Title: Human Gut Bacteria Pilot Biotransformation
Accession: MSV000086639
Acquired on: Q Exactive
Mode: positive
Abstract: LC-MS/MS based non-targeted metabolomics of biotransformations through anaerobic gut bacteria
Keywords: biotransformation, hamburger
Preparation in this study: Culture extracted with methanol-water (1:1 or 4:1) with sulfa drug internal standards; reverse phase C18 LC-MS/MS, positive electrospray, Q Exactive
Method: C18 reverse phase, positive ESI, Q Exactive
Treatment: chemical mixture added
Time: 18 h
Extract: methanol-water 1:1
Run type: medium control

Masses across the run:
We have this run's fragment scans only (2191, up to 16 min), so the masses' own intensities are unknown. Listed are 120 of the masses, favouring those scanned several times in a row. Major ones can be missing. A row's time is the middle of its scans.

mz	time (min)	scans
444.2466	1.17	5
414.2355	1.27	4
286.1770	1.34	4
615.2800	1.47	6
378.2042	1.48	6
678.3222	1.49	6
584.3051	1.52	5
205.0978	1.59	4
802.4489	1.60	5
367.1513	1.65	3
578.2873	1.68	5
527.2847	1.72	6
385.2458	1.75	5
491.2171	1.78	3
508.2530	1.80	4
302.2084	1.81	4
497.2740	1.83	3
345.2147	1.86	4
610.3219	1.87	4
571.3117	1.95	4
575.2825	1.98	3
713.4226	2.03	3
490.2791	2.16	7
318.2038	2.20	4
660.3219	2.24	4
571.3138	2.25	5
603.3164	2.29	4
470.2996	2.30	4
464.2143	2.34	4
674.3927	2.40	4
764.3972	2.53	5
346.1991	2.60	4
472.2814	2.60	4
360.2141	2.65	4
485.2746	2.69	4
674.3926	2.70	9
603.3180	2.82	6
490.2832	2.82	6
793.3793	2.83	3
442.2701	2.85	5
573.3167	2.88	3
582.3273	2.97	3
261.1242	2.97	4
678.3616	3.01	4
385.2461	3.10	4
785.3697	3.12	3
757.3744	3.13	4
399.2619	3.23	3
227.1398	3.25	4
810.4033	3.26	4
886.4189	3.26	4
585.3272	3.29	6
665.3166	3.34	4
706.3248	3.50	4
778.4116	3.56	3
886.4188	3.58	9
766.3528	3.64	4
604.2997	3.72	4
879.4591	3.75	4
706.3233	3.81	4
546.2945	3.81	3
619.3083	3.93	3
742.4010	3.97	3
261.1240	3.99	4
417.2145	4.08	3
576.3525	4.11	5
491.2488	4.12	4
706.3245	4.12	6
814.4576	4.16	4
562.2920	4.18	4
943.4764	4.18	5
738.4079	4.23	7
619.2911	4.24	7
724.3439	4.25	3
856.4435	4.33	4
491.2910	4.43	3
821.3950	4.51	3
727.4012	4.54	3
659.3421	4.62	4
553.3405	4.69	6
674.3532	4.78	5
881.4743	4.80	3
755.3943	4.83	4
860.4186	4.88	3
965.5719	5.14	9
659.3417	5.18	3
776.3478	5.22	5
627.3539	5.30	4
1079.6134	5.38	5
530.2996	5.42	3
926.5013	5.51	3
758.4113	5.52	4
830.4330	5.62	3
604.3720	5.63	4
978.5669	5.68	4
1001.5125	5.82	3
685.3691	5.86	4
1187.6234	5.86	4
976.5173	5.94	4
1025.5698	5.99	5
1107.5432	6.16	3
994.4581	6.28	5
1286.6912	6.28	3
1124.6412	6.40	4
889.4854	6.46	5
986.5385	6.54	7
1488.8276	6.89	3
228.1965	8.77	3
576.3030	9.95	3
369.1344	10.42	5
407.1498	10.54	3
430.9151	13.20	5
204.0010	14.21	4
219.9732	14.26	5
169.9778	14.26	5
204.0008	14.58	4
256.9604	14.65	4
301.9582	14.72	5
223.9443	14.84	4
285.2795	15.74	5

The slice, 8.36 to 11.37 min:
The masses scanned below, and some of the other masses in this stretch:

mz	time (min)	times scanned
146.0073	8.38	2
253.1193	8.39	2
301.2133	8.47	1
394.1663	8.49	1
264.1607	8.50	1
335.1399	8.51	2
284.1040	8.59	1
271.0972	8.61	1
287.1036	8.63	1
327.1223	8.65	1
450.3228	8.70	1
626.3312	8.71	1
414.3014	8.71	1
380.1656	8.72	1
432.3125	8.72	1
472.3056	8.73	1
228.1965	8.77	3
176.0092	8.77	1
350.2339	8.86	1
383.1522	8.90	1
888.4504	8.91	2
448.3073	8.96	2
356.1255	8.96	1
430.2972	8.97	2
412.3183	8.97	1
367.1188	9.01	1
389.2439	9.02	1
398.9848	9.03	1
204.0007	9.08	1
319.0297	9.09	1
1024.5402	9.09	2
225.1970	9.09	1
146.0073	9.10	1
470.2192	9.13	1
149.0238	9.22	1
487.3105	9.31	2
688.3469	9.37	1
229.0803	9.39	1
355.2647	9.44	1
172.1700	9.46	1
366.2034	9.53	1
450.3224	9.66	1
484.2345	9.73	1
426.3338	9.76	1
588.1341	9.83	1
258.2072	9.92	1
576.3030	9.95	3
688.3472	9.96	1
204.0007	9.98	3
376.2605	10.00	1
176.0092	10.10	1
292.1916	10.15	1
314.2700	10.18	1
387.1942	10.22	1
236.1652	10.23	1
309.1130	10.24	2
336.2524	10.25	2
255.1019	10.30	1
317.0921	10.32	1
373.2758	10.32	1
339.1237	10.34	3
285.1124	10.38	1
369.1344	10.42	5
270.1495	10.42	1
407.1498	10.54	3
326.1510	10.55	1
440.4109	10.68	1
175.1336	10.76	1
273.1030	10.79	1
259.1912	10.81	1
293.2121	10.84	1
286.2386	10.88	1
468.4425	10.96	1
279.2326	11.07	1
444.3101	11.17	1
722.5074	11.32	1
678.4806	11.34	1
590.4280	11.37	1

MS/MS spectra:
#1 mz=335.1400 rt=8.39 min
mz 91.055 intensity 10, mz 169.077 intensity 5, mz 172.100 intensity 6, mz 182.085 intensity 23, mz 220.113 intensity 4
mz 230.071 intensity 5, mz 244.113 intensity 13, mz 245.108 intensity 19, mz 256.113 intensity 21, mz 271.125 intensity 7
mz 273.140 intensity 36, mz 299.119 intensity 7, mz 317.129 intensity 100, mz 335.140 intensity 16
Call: Likely formula C20H18N2O3 ([M+H]+, ion C20H19N2O3+).
Annotated peaks: 335.140 precursor | 317.129 C20H17N2O2+ (loss of H2O) | 299.119 C20H15N2O+ (loss of 2 H2O) | 273.140 C19H17N2+ (loss of CH2O3) | 271.125 C19H15N2+ (loss of CH2O2 + H2O) | 256.113 C19H14N+ (loss of CH5NO3) | 245.108 C17H13N2+ (loss of C3H6O3) | 244.113 C18H14N+ (loss of C2H5NO3) | 220.113 C16H14N+ | 182.085 C12H10N2+• | 169.077 C11H9N2+ | 91.055 C7H7+

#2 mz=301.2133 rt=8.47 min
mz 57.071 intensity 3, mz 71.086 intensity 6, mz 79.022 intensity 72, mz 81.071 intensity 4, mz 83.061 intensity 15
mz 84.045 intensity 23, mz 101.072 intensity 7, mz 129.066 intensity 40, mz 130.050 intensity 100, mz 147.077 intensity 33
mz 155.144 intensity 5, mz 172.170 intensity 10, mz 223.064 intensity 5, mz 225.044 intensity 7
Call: Tentatively Gln-C10:0, CCCCCCCCCC(=O)NC(CCC(N)=O)C(=O)O (C15H28N2O4, [M+H]+).
Annotated peaks: 172.170 C10H22NO+ | 155.144 C10H19O+ | 147.077 C5H11N2O3+ | 130.050 C5H8NO3+ | 129.066 C5H9N2O2+ | 101.072 C4H9N2O+ | 84.045 C4H6NO+ | 83.061 C4H7N2+ | 81.071 C6H9+ | 71.086 C5H11+
Ranked candidates for C15H28N2O4 [M+H]+: 0.64 Gln-C10:0, CCCCCCCCCC(=O)NC(CCC(N)=O)C(=O)O | 0.04 2-amino-5-(decanoylamino)-5-oxopentanoic acid, CCCCCCCCCC(=O)NC(=O)CCC(N)C(=O)O | 0.32 something else

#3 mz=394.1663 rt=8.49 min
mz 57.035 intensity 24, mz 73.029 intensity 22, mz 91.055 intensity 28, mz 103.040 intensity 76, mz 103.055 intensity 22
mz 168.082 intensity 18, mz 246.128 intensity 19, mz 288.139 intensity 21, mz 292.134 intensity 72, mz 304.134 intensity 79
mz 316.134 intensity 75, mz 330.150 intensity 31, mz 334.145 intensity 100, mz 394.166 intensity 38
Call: Ion formula C23H24NO5+; adduct and structure open.
Annotated peaks: 394.166 precursor | 334.145 C21H20NO3+ (loss of C2H4O2) | 330.150 C22H20NO2+ (loss of CH2O2 + H2O) | 316.134 C21H18NO2+ (loss of C2H6O3) | 304.134 C20H18NO2+ (loss of C3H6O3) | 292.134 C19H18NO2+ | 288.139 C20H18NO+ | 246.128 C18H16N+ | 168.082 C12H10N+ | 103.055 C8H7+ | 103.040 C4H7O3+ | 91.055 C7H7+ | 73.029 C3H5O2+ | 57.035 C3H5O+

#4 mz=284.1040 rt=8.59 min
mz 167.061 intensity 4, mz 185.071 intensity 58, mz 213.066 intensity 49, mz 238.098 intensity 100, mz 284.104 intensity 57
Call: Likely formula C15H13N3O3 ([M+H]+, ion C15H14N3O3+).
Annotated peaks: 284.104 precursor | 238.098 C14H12N3O+ (loss of CH2O2) | 213.066 C12H9N2O2+ (loss of C3H5NO) | 185.071 C11H9N2O+ (loss of C4H5NO2)
Ranked candidates for C15H13N3O3 [M+H]+: 0.29 2-(9H-pyrido[3,4-b]indole-3-carbonylamino)propanoic acid, CC(NC(=O)c1cc2c(cn1)[nH]c1ccccc12)C(=O)O | 0.15 CC(NC(=O)c1nccc2c1[nH]c1ccccc12)C(=O)O (in silico) | 0.56 something else

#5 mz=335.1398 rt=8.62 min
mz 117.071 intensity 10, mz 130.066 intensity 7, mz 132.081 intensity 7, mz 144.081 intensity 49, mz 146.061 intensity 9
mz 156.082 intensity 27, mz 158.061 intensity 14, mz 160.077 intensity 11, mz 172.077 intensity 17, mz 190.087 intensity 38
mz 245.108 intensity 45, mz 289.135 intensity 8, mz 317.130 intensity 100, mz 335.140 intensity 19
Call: Ion formula C20H19N2O3+; adduct and structure open.
Annotated peaks: 335.140 precursor | 317.130 C20H17N2O2+ (loss of H2O) | 289.135 C19H17N2O+ (loss of CH2O2) | 245.108 C17H13N2+ (loss of C3H6O3) | 190.087 C11H12NO2+ | 172.077 C11H10NO+ | 160.077 C10H10NO+ | 158.061 C10H8NO+ | 156.082 C11H10N+ | 146.061 C9H8NO+ | 144.081 C10H10N+ | 132.081 C9H10N+ | 130.066 C9H8N+ | 117.071 C9H9+

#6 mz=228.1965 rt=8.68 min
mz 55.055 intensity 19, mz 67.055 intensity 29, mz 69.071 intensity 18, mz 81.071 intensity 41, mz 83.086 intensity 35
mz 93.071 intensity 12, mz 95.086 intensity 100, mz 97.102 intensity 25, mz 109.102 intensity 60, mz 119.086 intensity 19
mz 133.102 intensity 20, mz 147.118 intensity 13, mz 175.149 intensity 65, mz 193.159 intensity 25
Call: Ion formula C13H26NO2+; adduct and structure open.
Annotated peaks: 193.159 C13H21O+ (loss of H2O + NH3) | 175.149 C13H19+ (loss of 2 H2O + NH3) | 147.118 C11H15+ | 133.102 C10H13+ | 119.086 C9H11+ | 109.102 C8H13+ | 97.102 C7H13+ | 95.086 C7H11+ | 93.071 C7H9+ | 83.086 C6H11+ | 81.071 C6H9+ | 69.071 C5H9+ | 67.055 C5H7+ | 55.055 C4H7+

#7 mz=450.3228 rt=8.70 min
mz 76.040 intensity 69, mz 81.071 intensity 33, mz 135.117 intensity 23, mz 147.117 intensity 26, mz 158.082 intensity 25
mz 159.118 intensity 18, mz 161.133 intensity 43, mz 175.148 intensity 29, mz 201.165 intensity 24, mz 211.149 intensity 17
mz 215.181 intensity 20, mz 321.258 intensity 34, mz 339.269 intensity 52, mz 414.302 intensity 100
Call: Glycoursodeoxycholic acid, C26H43NO5, [M+H]+, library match (level 2). SMILES CC(CCC(=O)NCC(=O)O)C1CCC2C3C(O)CC4CC(O)CCC4(C)C3CCC12C The isomer glycodeoxycholic acid (CC(CCC(=O)NCC(=O)O)C1CCC2C3CCC4CC(O)CCC4(C)C3CC(O)C12C) fits about as well.
Annotated peaks: 414.302 C26H40NO3+ (loss of 2 H2O) | 339.269 C24H35O+ | 321.258 C24H33+ | 215.181 C16H23+ | 211.149 C16H19+ | 201.165 C15H21+ | 175.148 C13H19+ | 161.133 C12H17+ | 159.118 C12H15+ | 158.082 C7H12NO3+ | 147.117 C11H15+ | 135.117 C10H15+ | 81.071 C6H9+ | 76.040 C2H6NO2+

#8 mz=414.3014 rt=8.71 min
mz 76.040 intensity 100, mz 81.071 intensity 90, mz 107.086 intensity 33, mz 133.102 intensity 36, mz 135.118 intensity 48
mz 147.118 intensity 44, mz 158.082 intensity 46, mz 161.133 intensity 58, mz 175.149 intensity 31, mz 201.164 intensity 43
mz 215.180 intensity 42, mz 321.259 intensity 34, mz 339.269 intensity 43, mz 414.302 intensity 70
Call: Appears at about the same time as scan 7, and the two masses fit one molecule, C26H43NO5, as [M+H]+ there and [M+H-2H2O]+ here. The ion is then C26H40NO3+.
Annotated peaks: 414.302 precursor | 339.269 C24H35O+ (loss of C2H5NO2) | 321.259 C24H33+ (loss of C2H7NO3) | 215.180 C16H23+ | 201.164 C15H21+ | 175.149 C13H19+ | 161.133 C12H17+ | 158.082 C7H12NO3+ | 147.118 C11H15+ | 135.118 C10H15+ | 133.102 C10H13+ | 107.086 C8H11+ | 81.071 C6H9+ | 76.040 C2H6NO2+

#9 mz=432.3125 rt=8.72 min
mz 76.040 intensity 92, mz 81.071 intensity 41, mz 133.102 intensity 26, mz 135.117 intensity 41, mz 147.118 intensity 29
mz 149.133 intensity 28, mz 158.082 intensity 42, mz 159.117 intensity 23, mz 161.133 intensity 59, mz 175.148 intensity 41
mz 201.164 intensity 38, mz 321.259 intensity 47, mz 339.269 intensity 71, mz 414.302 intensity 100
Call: Comes out with scan 7, and the two masses fit one molecule, C26H43NO5, as [M+H]+ there and [M+H-H2O]+ here. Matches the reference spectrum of Glycoursodeoxycholic acid. Formula C26H43NO5, ion [M+H-H2O]+, structure CC(CCC(=O)NCC(=O)O)C1CCC2C3C(O)CC4CC(O)CCC4(C)C3CCC12C.
Annotated peaks: 414.302 C26H40NO3+ (loss of H2O) | 339.269 C24H35O+ (loss of C2H7NO3) | 321.259 C24H33+ | 201.164 C15H21+ | 175.148 C13H19+ | 161.133 C12H17+ | 159.117 C12H15+ | 158.082 C7H12NO3+ (piece *C(C)CCC(=O)NCC(=O)O) | 149.133 C11H17+ | 147.118 C11H15+ | 135.117 C10H15+ | 133.102 C10H13+ | 81.071 C6H9+ | 76.040 C2H6NO2+

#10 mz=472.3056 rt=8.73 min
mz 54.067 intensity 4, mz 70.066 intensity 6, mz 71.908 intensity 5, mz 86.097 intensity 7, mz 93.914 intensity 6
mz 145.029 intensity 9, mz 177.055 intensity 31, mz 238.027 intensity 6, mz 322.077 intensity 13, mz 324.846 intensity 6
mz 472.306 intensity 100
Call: Comes out with scan 7, and together they fit one molecule, C26H43NO5, as [M+H]+ there and [M+Na]+ here. [M+Na]+ of C26H43NO5: Glycoursodeoxycholic acid, CC(CCC(=O)NCC(=O)O)C1CCC2C3C(O)CC4CC(O)CCC4(C)C3CCC12C, or an isomer much like it. Another ion of the same compound would help confirm this.
Annotated peaks: 472.306 precursor | 177.055 C10H9O3+ | 145.029 C9H5O2+ | 86.097 C5H12N+ | 70.066 C4H8N+

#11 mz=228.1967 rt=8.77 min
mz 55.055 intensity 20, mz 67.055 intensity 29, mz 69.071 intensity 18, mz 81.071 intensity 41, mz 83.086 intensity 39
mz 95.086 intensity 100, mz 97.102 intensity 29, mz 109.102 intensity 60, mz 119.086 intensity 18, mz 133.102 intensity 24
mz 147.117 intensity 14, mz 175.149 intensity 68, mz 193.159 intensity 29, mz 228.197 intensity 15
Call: Ion formula C13H26NO2+; adduct and structure open.
Annotated peaks: 228.197 precursor | 193.159 C13H21O+ (loss of H2O + NH3) | 175.149 C13H19+ (loss of 2 H2O + NH3) | 147.117 C11H15+ | 133.102 C10H13+ | 119.086 C9H11+ | 109.102 C8H13+ | 97.102 C7H13+ | 95.086 C7H11+ | 83.086 C6H11+ | 81.071 C6H9+ | 69.071 C5H9+ | 67.055 C5H7+ | 55.055 C4H7+

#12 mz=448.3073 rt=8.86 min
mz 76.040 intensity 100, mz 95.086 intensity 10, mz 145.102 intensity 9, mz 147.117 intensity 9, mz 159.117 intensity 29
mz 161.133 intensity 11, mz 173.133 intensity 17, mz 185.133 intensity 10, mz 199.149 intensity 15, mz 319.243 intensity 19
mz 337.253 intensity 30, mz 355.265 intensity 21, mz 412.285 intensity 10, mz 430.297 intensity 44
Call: Likely formula C26H41NO5 ([M+H]+, ion C26H42NO5+). Class: Steroids and steroid derivatives.
Annotated peaks: 430.297 C26H40NO4+ (loss of H2O) | 412.285 C26H38NO3+ (loss of 2 H2O) | 355.265 C24H35O2+ (loss of C2H7NO3) | 337.253 C24H33O+ | 319.243 C24H31+ | 199.149 C15H19+ | 185.133 C14H17+ | 173.133 C13H17+ | 161.133 C12H17+ | 159.117 C12H15+ | 147.117 C11H15+ | 145.102 C11H13+ | 95.086 C7H11+ | 76.040 C2H6NO2+
Ranked candidates for C26H41NO5 [M+H]+: 0.18 7-oxo-glycolithocholate, CC(CCC(=O)NCC(=O)O)C1CCC2C3C(=O)CC4CC(O)CCC4(C)C3CCC12C | 0.03 CC(CCC(=O)NCC(=O)O)C1CCC2C3CC(=O)C4CC(O)CCC4(C)C3CCC12C (in silico) | 0.79 something else

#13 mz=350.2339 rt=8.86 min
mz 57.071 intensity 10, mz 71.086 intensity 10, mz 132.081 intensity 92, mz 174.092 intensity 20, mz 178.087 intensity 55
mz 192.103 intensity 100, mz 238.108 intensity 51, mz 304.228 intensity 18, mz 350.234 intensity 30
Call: Likely formula C20H31NO4 ([M+H]+, ion C20H32NO4+).
Annotated peaks: 350.234 precursor | 304.228 C19H30NO2+ (loss of CH2O2) | 238.108 C12H16NO4+ | 192.103 C11H14NO2+ | 178.087 C10H12NO2+ | 174.092 C11H12NO+ | 132.081 C9H10N+ | 71.086 C5H11+ | 57.071 C4H9+
Ranked candidates for C20H31NO4 [M+H]+: 0.16 CCCCC(CC)COC(=O)CCNC(Cc1ccccc1)C(=O)O (in silico) | 0.84 something else

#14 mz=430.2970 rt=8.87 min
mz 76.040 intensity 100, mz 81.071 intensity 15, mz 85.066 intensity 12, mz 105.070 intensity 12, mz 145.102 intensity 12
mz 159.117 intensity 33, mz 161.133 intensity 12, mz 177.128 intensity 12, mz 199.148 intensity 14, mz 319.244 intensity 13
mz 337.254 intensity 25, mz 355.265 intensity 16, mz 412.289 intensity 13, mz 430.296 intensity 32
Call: Elutes with scan 12, and the two masses fit one molecule, C26H41NO5, as [M+H]+ there and [M+H-H2O]+ here. Going by this scan only: Tentatively glycohyocholic acid, CC(CCC(=O)NCC(=O)O)C1CCC2C3C(O)C(O)C4CC(O)CCC4(C)C3CCC12C (C26H43NO6, [M+H-2H2O]+). Class: Steroids and steroid derivatives.
Annotated peaks: 430.296 precursor | 355.265 C24H35O2+ (loss of C2H5NO2) | 337.254 C24H33O+ (loss of C2H7NO3) | 319.244 C24H31+ | 199.148 C15H19+ | 177.128 C12H17O+ | 161.133 C12H17+ | 159.117 C12H15+ | 145.102 C11H13+ | 105.070 C8H9+ | 85.066 C5H9O+ | 81.071 C6H9+ | 76.040 C2H6NO2+
Ranked candidates for C26H43NO6 [M+H-2H2O]+: 0.51 glycohyocholic acid, CC(CCC(=O)NCC(=O)O)C1CCC2C3C(O)C(O)C4CC(O)CCC4(C)C3CCC12C | 0.49 something else

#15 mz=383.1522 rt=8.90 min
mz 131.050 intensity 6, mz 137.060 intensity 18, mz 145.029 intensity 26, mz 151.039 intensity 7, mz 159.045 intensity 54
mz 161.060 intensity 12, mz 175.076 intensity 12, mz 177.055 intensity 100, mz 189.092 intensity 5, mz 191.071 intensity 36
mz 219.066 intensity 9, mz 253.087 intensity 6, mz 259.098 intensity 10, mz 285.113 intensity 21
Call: Tentatively COc1cc(C=CC(=O)CC(=O)C=Cc2ccc(OC)c(OC)c2)ccc1O or a related isomer (C22H22O6, [M+H]+).
Annotated peaks: 285.113 C17H17O4+ (loss of C5H6O2) | 259.098 C15H15O4+ | 253.087 C16H13O3+ | 219.066 C12H11O4+ | 191.071 C11H11O3+ | 189.092 C12H13O2+ | 177.055 C10H9O3+ | 175.076 C11H11O2+ | 161.060 C10H9O2+ | 159.045 C10H7O2+ | 151.039 C8H7O3+ | 145.029 C9H5O2+ | 137.060 C8H9O2+ | 131.050 C9H7O+
Ranked candidates for C22H22O6 [M+H]+: 0.19 COc1cc(C=CC(=O)CC(=O)C=Cc2ccc(OC)c(OC)c2)ccc1O | 0.17 COc1cc(C=CC(=O)CC(=O)C=Cc2cc(C)c(O)c(OC)c2)ccc1O | 0.10 1,8-bis(4-hydroxy-3-methoxyphenyl)octa-1,6-diene-3,5-dione, COc1cc(C=CC(=O)CC(=O)C=CCc2ccc(O)c(OC)c2)ccc1O | 0.05 COC1=CC(C=CC(=O)C=C(O)C=Cc2ccc(O)c(OC)c2)=CCC=C1O | 0.03 COc1cc(C=CC(=O)CC(=O)C(C)=Cc2ccc(O)c(OC)c2)ccc1O (in silico) | 0.46 something else

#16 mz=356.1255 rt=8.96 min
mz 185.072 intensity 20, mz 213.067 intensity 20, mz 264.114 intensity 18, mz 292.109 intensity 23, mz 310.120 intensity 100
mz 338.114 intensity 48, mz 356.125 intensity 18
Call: Likely formula C18H17N3O5 ([M+H]+, ion C18H18N3O5+).
Annotated peaks: 356.125 precursor | 338.114 C18H16N3O4+ (loss of H2O) | 310.120 C17H16N3O3+ (loss of CH2O2) | 292.109 C17H14N3O2+ (loss of CH2O2 + H2O) | 264.114 C16H14N3O+ (loss of C2H4O4) | 213.067 C12H9N2O2+ | 185.072 C11H9N2O+

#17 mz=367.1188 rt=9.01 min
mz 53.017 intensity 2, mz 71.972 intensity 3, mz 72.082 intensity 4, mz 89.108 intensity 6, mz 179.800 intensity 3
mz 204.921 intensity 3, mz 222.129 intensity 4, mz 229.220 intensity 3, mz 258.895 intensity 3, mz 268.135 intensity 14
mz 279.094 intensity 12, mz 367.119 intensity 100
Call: Small ions: 89.108 C4H13N2+, 72.082 C4H10N+.

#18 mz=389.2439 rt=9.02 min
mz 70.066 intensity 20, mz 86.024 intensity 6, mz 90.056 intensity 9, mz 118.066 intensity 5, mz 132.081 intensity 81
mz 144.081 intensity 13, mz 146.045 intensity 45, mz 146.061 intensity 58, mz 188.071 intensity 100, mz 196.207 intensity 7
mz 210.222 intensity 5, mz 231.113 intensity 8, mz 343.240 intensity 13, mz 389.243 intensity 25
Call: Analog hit: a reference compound | CCCCCCCCCNC(Cc1c[nH]c2ccccc12)C(=O)O | [M+H]+ | delta +58.0055 | +C2H2O2. (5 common, 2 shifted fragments) So [M+H]+ of C22H32N2O4. The link is tentative.
Annotated peaks: 389.243 precursor | 343.240 C21H31N2O2+ (loss of CH2O2) | 188.071 C11H10NO2+ | 146.061 C9H8NO+ | 146.045 C5H8NO4+ | 144.081 C10H10N+ | 132.081 C9H10N+ | 118.066 C8H8N+

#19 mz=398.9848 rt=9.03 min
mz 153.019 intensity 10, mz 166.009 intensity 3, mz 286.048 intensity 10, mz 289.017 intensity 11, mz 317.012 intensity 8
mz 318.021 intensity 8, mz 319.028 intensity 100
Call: Likely formula C15H10O9S2 ([M+H]+, ion C15H11O9S2+).
Annotated peaks: 319.028 C15H11O6S+ (loss of SO3) | 317.012 C15H9O6S+ (loss of H2O3S) | 289.017 C14H9O5S+ | 286.048 C15H10O6+• | 153.019 C7H5O4+
Ranked candidates for C15H10O9S2 [M+H]+: 0.13 O=c1cc(-c2ccc(O)c(O)c2SS(=O)(=O)O)oc2cc(O)cc(O)c12 (in silico) | 0.87 something else

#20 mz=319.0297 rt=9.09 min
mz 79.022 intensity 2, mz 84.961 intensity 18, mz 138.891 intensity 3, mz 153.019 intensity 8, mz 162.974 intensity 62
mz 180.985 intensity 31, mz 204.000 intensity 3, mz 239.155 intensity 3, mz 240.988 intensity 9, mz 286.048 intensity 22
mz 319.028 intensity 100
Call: Likely inorganic or metal-containing ion.

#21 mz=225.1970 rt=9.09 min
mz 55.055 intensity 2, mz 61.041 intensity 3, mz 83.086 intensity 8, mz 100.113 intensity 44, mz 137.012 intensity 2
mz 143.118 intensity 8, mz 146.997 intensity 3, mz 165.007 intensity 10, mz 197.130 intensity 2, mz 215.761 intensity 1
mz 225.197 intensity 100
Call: [M+H]+ of C13H24N2O: Dicyclohexylurea, O=C(NC1CCCCC1)NC1CCCCC1.
Annotated peaks: 225.197 precursor | 143.118 C7H15N2O+ (piece *NC(=O)NC1CCCCC1) | 100.113 C6H14N+ (piece *NC1CCCCC1) | 83.086 C6H11+ (piece *C1CCCCC1) | 55.055 C4H7+
Ranked candidates for C13H24N2O [M+H]+: 0.94 Dicyclohexylurea, O=C(NC1CCCCC1)NC1CCCCC1 | 0.06 something else

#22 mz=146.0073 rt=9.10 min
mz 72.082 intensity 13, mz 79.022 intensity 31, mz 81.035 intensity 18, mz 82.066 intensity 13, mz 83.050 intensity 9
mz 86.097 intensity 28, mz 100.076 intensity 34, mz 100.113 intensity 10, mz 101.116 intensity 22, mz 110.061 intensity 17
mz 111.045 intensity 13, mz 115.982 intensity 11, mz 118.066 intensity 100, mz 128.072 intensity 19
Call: Unassigned.

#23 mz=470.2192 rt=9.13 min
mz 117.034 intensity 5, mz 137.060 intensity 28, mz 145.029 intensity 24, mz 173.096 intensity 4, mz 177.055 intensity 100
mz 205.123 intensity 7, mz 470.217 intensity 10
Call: Best ion formula, uncertain: C26H32NO7+.
Annotated peaks: 470.217 precursor | 205.123 C13H17O2+ | 177.055 C10H9O3+ | 145.029 C9H5O2+ | 137.060 C8H9O2+ | 117.034 C8H5O+

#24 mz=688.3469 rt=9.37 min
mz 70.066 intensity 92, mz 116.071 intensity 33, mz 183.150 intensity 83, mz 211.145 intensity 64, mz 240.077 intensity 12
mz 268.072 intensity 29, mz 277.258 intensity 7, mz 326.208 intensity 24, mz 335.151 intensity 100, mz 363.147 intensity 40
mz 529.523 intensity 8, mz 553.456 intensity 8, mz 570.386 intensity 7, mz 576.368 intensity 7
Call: Best ion formula, uncertain: C36H46N7O7+.
Annotated peaks: 363.147 C20H19N4O3+ | 326.208 C16H28N3O4+ | 268.072 C14H10N3O3+ | 240.077 C11H8N6O+• | 211.145 C11H19N2O2+ | 183.150 C10H19N2O+ | 116.071 C5H10NO2+ | 70.066 C4H8N+

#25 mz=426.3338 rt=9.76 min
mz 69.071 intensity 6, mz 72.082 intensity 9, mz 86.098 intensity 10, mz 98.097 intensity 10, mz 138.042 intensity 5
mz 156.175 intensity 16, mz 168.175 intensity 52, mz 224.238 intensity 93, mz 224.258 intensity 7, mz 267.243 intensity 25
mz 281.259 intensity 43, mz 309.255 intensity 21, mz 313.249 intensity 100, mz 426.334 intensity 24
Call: Best ion formula, uncertain: C23H44N3O4+.
Annotated peaks: 426.334 precursor | 313.249 C17H33N2O3+ | 309.255 C18H33N2O2+ | 281.259 C17H33N2O+ | 267.243 C16H31N2O+ | 224.238 C15H30N+ | 168.175 C11H22N+ | 156.175 C10H22N+ | 98.097 C6H12N+ | 86.098 C5H12N+ | 72.082 C4H10N+ | 69.071 C5H9+

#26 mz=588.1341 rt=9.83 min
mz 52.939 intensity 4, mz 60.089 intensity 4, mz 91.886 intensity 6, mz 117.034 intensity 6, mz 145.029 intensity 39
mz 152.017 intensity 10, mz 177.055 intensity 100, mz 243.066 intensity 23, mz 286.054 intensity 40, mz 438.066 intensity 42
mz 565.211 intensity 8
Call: Formula candidates: C31H26NO9S+ 0.66. The first would be C31H25NO9S as [M+H]+. Assuming C31H26NO9S+: fragments: 438.066 C22H16NO7S+, 286.054 C15H12NO3S+, 243.066 C14H11O4+, 177.055 C10H9O3+, 152.017 C7H6NOS+, 145.029 C9H5O2+, 117.034 C8H5O+.

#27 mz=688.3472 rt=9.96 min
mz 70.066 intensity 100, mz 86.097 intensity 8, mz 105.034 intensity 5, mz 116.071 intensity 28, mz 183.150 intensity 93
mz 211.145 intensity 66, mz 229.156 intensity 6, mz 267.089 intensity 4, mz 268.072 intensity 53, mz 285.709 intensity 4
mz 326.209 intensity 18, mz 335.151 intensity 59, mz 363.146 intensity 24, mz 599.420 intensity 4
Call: Best ion formula, uncertain: C36H46N7O7+.
Annotated peaks: 326.209 C16H28N3O4+ | 268.072 C14H10N3O3+ | 267.089 C14H11N4O2+ | 229.156 C11H21N2O3+ | 211.145 C11H19N2O2+ | 183.150 C10H19N2O+ | 116.071 C5H10NO2+ | 105.034 C7H5O+ | 86.097 C5H12N+ | 70.066 C4H8N+

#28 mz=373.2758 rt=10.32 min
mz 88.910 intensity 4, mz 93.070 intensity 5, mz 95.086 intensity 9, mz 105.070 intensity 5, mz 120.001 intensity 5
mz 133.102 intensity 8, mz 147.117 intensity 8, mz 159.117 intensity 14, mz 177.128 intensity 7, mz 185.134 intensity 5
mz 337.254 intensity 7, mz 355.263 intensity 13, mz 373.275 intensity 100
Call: Best ion formula, uncertain: C24H37O3+.
Annotated peaks: 373.275 precursor | 337.254 C24H33O+ (loss of 2 H2O) | 177.128 C12H17O+ | 159.117 C12H15+ | 147.117 C11H15+ | 133.102 C10H13+ | 105.070 C8H9+ | 95.086 C7H11+ | 93.070 C7H9+
Ranked candidates for C24H38O4 [M+H-H2O]+: 0.14 CC(CCC(=O)O)C1CCC2C3CC(=O)C4CC(O)CCC4(C)C3CCC12C | 0.08 3a,7k-chenodeoxy-cholic-acid, CC(CCC(=O)O)C1CCC2C3C(=O)CC4CC(O)CCC4(C)C3CCC12C | 0.78 something else

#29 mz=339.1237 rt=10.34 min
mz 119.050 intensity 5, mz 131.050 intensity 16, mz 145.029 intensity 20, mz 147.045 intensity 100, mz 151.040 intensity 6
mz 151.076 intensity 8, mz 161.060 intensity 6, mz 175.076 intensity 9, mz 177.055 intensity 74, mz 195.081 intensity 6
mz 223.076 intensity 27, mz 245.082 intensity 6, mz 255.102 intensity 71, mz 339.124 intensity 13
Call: Putatively Demethoxycurcumin (C20H18O5, [M+H]+): COc1cc(C=CC(=O)CC(=O)C=Cc2ccc(O)cc2)ccc1O.
Annotated peaks: 339.124 precursor | 255.102 C16H15O3+ (loss of C4H4O2) | 223.076 C15H11O2+ | 195.081 C14H11O+ | 177.055 C10H9O3+ feruloyl acylium | 175.076 C11H11O2+ | 161.060 C10H9O2+ (piece *CC(=O)C=Cc1ccc(O)cc1) | 151.076 C9H11O2+ | 151.040 C8H7O3+ | 147.045 C9H7O2+ coumaroyl acylium | 145.029 C9H5O2+ | 131.050 C9H7O+ | 119.050 C8H7O+ (piece *C=Cc1ccc(O)cc1)

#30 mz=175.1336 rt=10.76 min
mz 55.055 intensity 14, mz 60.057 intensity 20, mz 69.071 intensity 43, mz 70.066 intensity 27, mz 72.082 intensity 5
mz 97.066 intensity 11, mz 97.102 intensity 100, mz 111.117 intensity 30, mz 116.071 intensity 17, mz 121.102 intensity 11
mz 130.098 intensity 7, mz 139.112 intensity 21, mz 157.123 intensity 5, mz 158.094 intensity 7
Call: Losses from the precursor: 2 H2O to 139.112, 3 H2O to 121.102, CH2O2 + H2O to 111.117. Small ions: 157.123 C9H17O2+, 130.098 C5H12N3O+, 116.071 C5H10NO2+, 111.117 C8H15+, 97.102 C7H13+.

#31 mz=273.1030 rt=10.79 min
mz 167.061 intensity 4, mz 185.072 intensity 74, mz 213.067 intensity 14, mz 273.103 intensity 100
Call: Likely phenyl(9H-pyrido[3,4-b]indol-1-yl)methanone, O=C(c1ccccc1)c1nccc2c1[nH]c1ccccc12 (C18H12N2O, [M+H]+).
Annotated peaks: 273.103 precursor | 185.072 C11H9N2O+ (loss of C7H4) | 167.061 C11H7N2+ (piece *c1nccc2c1[nH]c1ccccc12)
Ranked candidates for C18H12N2O [M+H]+: 0.70 phenyl(9H-pyrido[3,4-b]indol-1-yl)methanone, O=C(c1ccccc1)c1nccc2c1[nH]c1ccccc12 | 0.30 something else

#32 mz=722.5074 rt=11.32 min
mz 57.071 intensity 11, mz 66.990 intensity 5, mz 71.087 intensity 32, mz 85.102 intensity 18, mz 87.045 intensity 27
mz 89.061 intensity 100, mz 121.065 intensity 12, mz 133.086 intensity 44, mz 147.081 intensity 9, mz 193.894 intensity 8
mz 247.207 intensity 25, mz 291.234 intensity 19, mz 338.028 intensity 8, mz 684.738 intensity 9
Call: Tentatively CCCCCCCCCc1ccc(OCCOCCOCCOCCOCCOCCOCCOCCOCCOCCOCCO)cc1 or a related isomer (C37H68O12, [M+NH4]+).
Annotated peaks: 291.234 C19H31O2+ | 247.207 C17H27O+ | 147.081 C10H11O+ | 133.086 C6H13O3+ | 121.065 C8H9O+ | 89.061 C4H9O2+ | 87.045 C4H7O2+ | 85.102 C6H13+ | 71.087 C5H11+ | 57.071 C4H9+
Ranked candidates for C37H68O12 [M+NH4]+: 0.37 CCCCCCCCCc1ccc(OCCOCCOCCOCCOCCOCCOCCOCCOCCOCCOCCO)cc1 | 0.11 CCCCCCC(C)(C)c1ccc(OCCOCCOCCOCCOCCOCCOCCOCCOCCOCCOCCO)cc1 | 0.06 CCC(C)CCC(CC)c1ccc(OCCOCCOCCOCCOCCOCCOCCOCCOCCOCCOCCO)cc1 | 0.46 something else

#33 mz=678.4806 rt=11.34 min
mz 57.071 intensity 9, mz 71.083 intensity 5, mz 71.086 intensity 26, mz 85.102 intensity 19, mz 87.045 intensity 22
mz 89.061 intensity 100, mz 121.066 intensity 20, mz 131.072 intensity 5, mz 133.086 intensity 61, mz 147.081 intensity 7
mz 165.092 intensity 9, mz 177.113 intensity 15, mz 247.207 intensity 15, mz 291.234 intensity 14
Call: Likely formula C35H64O11 ([M+NH4]+, ion C35H68NO11+).
Annotated peaks: 291.234 C19H31O2+ | 247.207 C17H27O+ | 177.113 C8H17O4+ | 165.092 C10H13O2+ | 147.081 C10H11O+ | 133.086 C6H13O3+ | 131.072 C6H11O3+ | 121.066 C8H9O+ | 89.061 C4H9O2+ | 87.045 C4H7O2+ | 85.102 C6H13+ | 71.086 C5H11+ | 57.071 C4H9+
Ranked candidates for C35H64O11 [M+NH4]+: 0.29 CCCCCCCCCc1ccc(OCCOCCOCCOCCOCCOCCOCCOCCOCCOCCO)cc1 | 0.14 CCCCCCC(C)(C)c1ccc(OCCOCCOCCOCCOCCOCCOCCOCCOCCOCCO)cc1 | 0.06 CC(C)C(C)CC(C)(C)c1ccc(OCCOCCOCCOCCOCCOCCOCCOCCOCCOCCO)cc1 | 0.03 CC(C)CCCCCCc1ccc(OCCOCCOCCOCCOCCOCCOCCOCCOCCOCCO)cc1 | 0.48 something else

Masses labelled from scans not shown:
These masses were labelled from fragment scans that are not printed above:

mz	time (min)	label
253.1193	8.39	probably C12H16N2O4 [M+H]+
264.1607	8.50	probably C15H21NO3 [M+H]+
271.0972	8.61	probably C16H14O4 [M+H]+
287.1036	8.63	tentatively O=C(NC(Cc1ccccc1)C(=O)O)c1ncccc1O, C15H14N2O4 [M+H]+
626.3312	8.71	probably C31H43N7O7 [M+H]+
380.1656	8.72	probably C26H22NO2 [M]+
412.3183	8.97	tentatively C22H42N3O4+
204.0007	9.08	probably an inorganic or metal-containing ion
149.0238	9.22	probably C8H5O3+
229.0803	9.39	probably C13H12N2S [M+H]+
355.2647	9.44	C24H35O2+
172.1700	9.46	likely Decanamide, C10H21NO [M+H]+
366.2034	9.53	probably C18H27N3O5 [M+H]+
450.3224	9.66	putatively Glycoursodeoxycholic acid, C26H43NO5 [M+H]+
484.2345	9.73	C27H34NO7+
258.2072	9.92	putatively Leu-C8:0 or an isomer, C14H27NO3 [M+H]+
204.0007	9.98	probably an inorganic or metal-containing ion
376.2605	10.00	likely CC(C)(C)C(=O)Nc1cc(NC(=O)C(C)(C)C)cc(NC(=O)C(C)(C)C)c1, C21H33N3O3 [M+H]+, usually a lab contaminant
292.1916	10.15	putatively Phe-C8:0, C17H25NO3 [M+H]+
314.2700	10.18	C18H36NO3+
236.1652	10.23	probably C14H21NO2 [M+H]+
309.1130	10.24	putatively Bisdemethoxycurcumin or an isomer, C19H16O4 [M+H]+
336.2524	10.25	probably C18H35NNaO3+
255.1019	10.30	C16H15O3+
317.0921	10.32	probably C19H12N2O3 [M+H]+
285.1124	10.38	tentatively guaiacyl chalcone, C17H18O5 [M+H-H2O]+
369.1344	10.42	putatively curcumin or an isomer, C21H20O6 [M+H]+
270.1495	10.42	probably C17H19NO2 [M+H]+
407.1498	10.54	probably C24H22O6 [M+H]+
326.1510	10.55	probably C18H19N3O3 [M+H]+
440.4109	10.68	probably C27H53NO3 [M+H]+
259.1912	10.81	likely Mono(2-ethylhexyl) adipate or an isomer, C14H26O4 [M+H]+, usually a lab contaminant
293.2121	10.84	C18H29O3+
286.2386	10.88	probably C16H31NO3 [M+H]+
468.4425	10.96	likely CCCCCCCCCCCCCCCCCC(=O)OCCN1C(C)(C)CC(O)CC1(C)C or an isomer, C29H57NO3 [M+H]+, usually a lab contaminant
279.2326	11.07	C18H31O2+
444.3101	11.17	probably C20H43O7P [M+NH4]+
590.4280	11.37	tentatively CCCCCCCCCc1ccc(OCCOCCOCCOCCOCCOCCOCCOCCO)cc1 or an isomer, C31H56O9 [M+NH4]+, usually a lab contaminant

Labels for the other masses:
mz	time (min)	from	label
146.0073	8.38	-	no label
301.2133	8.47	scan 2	tentatively Gln-C10:0, C15H28N2O4 [M+H]+
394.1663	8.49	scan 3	C23H24NO5+
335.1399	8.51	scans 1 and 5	probably C20H18N2O3 [M+H]+
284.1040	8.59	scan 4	probably C15H13N3O3 [M+H]+
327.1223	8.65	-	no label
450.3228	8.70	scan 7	putatively Glycoursodeoxycholic acid or an isomer, C26H43NO5 [M+H]+
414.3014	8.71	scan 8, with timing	probably [M+H-2H2O]+ of the molecule that gives 450.3228 (putatively Glycoursodeoxycholic acid or an isomer)
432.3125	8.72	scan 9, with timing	probably [M+H-H2O]+ of the molecule that gives 450.3228 (putatively Glycoursodeoxycholic acid or an isomer)
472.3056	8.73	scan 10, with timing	probably [M+Na]+ of the molecule that gives 450.3228 (putatively Glycoursodeoxycholic acid or an isomer)
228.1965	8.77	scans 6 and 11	C13H26NO2+
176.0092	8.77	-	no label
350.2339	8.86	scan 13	probably C20H31NO4 [M+H]+
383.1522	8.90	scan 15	tentatively COc1cc(C=CC(=O)CC(=O)C=Cc2ccc(OC)c(OC)c2)ccc1O or an isomer, C22H22O6 [M+H]+
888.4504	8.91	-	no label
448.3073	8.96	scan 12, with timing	probably [M+H-H2O]+ of the molecule that gives 430.2972 (tentatively glycohyocholic acid)
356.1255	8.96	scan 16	probably C18H17N3O5 [M+H]+
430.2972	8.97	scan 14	tentatively glycohyocholic acid, C26H43NO6 [M+H-2H2O]+
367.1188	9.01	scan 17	no label
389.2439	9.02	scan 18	probably C22H32N2O4 [M+H]+
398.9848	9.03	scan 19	probably C15H10O9S2 [M+H]+
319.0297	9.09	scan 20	probably an inorganic or metal-containing ion
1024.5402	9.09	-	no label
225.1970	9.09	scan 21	Dicyclohexylurea, C13H24N2O [M+H]+, usually a lab contaminant
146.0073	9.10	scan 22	no label
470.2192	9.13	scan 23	tentatively C26H32NO7+
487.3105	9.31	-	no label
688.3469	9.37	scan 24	tentatively C36H46N7O7+
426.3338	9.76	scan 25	tentatively C23H44N3O4+
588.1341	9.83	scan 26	no label
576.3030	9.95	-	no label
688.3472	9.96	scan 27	tentatively C36H46N7O7+
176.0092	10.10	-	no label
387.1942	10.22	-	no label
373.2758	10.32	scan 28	tentatively C24H37O3+
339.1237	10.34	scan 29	putatively Demethoxycurcumin, C20H18O5 [M+H]+
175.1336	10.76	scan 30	no label
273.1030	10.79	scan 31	likely phenyl(9H-pyrido[3,4-b]indol-1-yl)methanone, C18H12N2O [M+H]+
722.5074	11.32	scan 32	tentatively CCCCCCCCCc1ccc(OCCOCCOCCOCCOCCOCCOCCOCCOCCOCCOCCO)cc1 or an isomer, C37H68O12 [M+NH4]+, usually a lab contaminant
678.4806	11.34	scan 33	probably C35H64O11 [M+NH4]+

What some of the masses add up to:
- At 8.70 min, 4 masses probably come from one molecule, putatively Glycoursodeoxycholic acid or an isomer (C26H43NO5): 450.3228 [M+H]+, 472.3056 [M+Na]+, 432.3125 [M+H-H2O]+ and 414.3014 [M+H-2H2O]+.
- At 8.97 min, 2 masses probably come from one molecule, tentatively glycohyocholic acid (C26H43NO6): 430.2972 [M+H-2H2O]+ and 448.3073 [M+H-H2O]+.